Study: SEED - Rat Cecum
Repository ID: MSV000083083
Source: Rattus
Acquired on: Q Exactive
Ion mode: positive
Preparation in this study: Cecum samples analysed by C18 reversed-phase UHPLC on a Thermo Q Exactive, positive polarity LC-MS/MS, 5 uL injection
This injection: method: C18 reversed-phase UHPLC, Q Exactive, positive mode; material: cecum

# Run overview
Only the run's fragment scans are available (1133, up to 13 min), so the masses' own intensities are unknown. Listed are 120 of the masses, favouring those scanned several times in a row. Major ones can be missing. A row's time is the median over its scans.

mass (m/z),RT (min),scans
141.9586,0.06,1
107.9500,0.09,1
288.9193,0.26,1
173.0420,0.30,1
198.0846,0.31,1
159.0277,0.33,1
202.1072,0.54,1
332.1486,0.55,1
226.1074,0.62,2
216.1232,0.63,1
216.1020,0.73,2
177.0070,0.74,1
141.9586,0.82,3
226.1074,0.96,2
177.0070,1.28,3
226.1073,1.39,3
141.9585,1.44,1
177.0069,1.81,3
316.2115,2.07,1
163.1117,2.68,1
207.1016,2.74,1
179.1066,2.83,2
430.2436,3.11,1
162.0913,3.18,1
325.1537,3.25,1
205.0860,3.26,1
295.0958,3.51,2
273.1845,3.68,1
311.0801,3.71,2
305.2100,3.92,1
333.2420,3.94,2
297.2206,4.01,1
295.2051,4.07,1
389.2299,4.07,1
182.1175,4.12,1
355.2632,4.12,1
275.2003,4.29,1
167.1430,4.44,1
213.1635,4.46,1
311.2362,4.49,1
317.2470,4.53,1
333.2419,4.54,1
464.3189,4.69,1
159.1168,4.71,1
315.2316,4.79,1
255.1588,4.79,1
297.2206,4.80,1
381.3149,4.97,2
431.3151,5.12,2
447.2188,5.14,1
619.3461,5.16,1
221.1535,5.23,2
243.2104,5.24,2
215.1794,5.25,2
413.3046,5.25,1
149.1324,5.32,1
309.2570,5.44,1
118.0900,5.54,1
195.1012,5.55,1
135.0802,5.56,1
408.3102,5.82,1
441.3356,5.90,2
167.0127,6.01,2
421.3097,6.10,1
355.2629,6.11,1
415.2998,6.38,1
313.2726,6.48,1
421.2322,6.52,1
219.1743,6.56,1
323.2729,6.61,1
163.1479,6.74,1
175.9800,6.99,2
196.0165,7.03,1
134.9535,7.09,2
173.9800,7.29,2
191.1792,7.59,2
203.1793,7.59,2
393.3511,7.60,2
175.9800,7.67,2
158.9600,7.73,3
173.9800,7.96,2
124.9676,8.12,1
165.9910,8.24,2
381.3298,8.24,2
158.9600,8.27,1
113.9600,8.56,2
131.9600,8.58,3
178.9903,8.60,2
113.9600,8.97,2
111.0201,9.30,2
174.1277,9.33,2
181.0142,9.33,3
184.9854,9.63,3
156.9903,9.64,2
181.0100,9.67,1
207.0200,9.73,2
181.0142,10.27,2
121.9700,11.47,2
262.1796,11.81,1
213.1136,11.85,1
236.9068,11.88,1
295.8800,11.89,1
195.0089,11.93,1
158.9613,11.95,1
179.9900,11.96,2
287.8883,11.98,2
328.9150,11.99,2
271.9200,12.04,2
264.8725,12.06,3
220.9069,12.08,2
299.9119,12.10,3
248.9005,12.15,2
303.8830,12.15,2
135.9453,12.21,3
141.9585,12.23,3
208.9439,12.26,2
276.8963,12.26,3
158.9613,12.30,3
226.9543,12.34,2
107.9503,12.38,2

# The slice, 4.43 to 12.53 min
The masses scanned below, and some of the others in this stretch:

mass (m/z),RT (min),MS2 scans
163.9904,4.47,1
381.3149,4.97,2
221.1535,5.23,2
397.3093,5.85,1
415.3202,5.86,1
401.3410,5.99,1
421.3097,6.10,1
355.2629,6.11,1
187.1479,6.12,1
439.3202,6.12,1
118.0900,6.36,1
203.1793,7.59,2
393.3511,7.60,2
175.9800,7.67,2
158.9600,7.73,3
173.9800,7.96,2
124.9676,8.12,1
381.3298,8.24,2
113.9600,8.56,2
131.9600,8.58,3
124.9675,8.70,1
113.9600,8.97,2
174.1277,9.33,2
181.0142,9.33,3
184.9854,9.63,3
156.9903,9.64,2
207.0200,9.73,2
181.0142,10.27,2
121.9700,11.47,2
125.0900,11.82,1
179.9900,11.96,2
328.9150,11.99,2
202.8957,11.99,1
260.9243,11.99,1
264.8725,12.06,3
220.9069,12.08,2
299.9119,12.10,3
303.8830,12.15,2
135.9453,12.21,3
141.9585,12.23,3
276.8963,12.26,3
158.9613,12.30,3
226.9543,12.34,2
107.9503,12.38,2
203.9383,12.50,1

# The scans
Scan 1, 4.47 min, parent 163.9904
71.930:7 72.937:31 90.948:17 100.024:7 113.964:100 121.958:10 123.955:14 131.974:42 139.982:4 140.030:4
Likely inorganic or metal-containing ion. Estimated probability 0.80.

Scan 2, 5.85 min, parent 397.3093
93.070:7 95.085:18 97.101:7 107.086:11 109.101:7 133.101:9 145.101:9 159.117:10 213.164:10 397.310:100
Composition C27H41O2+; not identified further. Estimated probability 1.00. Class: Steroids and steroid derivatives.
Peaks:
- 93.070 C7H9+
- 95.085 C7H11+
- 97.101 C7H13+
- 107.086 C8H11+
- 109.101 C8H13+
- 133.101 C10H13+
- 145.101 C11H13+
- 159.117 C12H15+
- 213.164 C16H21+
- 397.310 precursor

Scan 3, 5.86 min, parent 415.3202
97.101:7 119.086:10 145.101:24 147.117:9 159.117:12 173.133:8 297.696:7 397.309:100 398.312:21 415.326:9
Composition C27H43O3+; not identified further. Estimated probability 1.00. Class: Steroids and steroid derivatives.
Peaks:
- 97.101 C7H13+
- 119.086 C9H11+
- 145.101 C11H13+
- 147.117 C11H15+
- 159.117 C12H15+
- 173.133 C13H17+
- 397.309 C27H41O2+ (loss of H2O)

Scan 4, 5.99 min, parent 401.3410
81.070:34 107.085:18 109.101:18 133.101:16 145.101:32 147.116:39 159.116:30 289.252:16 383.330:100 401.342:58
Composition C27H45O2+; not identified further. Estimated probability 1.00. Class: Steroids and steroid derivatives.
Peaks:
- 81.070 C6H9+
- 107.085 C8H11+
- 109.101 C8H13+
- 133.101 C10H13+
- 145.101 C11H13+
- 147.116 C11H15+
- 159.116 C12H15+
- 289.252 C20H33O+
- 383.330 C27H43O+ (loss of H2O)
- 401.342 precursor

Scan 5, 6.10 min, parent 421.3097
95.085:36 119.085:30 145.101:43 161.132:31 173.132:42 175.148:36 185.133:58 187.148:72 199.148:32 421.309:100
Composition C29H41O2+; not identified further. Estimated probability 0.99.
Peaks:
- 95.085 C7H11+
- 119.085 C9H11+
- 145.101 C11H13+
- 161.132 C12H17+
- 173.132 C13H17+
- 175.148 C13H19+
- 185.133 C14H17+
- 187.148 C14H19+
- 199.148 C15H19+
- 421.309 precursor

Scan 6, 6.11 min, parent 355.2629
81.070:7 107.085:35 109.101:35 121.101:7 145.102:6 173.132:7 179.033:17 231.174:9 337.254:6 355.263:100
Composition C24H35O2+; not identified further. Estimated probability 1.00.
Peaks:
- 81.070 C6H9+
- 107.085 C8H11+
- 109.101 C8H13+
- 121.101 C9H13+
- 145.102 C11H13+
- 173.132 C13H17+
- 231.174 C16H23O+
- 337.254 C24H33O+ (loss of H2O)
- 355.263 precursor

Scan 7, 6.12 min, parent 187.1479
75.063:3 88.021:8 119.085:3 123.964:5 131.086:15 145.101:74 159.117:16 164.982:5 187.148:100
Composition C14H19+; not identified further. Estimated probability 1.00.
Peaks:
- 119.085 C9H11+ (loss of C5H8)
- 131.086 C10H11+ (loss of C4H8)
- 145.101 C11H13+ (loss of C3H6)
- 159.117 C12H15+ (loss of C2H4)
- 187.148 precursor

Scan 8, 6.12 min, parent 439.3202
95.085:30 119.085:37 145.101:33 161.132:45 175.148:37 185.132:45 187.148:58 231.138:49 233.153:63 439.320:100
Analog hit: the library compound | CC(=CCCC(C)C1CCC2(C)C3=CCC4C(C)(C)C(=O)CCC4(C)C3CCC12C)C(=O)O | [M+H]+ | delta -16.0313 | -CH4. That gives C29H42O3 ([M+H]+). Treat the relationship as a lead only.
Peaks:
- 95.085 C7H11+
- 119.085 C9H11+
- 145.101 C11H13+
- 161.132 C12H17+
- 175.148 C13H19+
- 185.132 C14H17+
- 187.148 C14H19+
- 231.138 C15H19O2+
- 233.153 C15H21O2+
- 439.320 precursor

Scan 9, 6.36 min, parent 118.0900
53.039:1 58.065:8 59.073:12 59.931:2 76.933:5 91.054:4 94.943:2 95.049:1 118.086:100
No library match. Formula: undetermined.

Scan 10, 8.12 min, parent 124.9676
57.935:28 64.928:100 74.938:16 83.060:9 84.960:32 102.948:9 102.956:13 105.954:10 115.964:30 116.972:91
Likely inorganic or metal-containing ion. Estimated probability 0.80.

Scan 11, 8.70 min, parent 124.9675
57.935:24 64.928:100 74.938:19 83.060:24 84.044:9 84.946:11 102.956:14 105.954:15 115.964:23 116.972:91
Likely inorganic or metal-containing ion. Estimated probability 0.80.

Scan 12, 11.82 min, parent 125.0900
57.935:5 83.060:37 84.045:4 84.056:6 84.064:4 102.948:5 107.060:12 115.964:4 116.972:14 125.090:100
[M+H]+ of C6H9N3; best candidate, uncertain: 2-amino-4,6-dimethylpyrimidine, Cc1cc(C)nc(N)n1. The selected precursor is its M+1 isotope peak. Estimated probability 0.50.

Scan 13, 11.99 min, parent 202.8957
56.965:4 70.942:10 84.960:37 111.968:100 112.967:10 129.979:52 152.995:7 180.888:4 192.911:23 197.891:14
Likely inorganic or metal-containing ion. Estimated probability 0.80.

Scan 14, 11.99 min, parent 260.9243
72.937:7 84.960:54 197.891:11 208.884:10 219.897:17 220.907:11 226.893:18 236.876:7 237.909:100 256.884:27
Likely inorganic or metal-containing ion. Estimated probability 0.80.

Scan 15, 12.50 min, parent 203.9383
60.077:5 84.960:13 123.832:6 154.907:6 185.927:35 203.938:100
Likely inorganic or metal-containing ion. Estimated probability 0.65.

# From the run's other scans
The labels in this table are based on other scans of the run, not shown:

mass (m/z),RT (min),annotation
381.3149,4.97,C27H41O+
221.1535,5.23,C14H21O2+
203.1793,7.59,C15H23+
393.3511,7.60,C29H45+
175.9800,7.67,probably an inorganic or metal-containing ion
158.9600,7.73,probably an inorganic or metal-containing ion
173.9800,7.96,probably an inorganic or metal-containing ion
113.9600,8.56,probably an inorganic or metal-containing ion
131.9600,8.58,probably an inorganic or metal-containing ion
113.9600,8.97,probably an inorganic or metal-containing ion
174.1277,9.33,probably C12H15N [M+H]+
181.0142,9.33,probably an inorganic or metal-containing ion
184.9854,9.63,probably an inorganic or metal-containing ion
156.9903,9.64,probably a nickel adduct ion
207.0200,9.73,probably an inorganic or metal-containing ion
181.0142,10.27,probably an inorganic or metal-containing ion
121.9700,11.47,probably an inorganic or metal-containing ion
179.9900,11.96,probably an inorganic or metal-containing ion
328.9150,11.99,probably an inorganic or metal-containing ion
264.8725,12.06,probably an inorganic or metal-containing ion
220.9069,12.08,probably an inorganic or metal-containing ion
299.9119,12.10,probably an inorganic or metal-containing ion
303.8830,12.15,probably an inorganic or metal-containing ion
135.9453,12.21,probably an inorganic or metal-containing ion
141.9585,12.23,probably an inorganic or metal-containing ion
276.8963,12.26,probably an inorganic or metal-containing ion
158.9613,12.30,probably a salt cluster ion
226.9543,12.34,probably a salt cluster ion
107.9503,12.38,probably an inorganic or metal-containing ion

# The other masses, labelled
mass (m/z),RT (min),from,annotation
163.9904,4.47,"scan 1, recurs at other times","probably an inorganic or metal-containing ion (perhaps background, or a peak's tail)"
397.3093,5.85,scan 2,C27H41O2+
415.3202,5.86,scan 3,C27H43O3+
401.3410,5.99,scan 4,C27H45O2+
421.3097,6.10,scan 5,C29H41O2+
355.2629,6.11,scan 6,C24H35O2+
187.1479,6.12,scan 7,C14H19+
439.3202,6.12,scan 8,probably C29H42O3 [M+H]+
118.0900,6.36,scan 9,unlabelled
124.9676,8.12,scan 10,probably an inorganic or metal-containing ion
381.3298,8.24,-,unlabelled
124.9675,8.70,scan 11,probably an inorganic or metal-containing ion
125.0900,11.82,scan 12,perhaps an isotope peak of C6H10N3+
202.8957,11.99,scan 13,probably an inorganic or metal-containing ion
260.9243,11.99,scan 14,probably an inorganic or metal-containing ion
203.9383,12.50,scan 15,probably an inorganic or metal-containing ion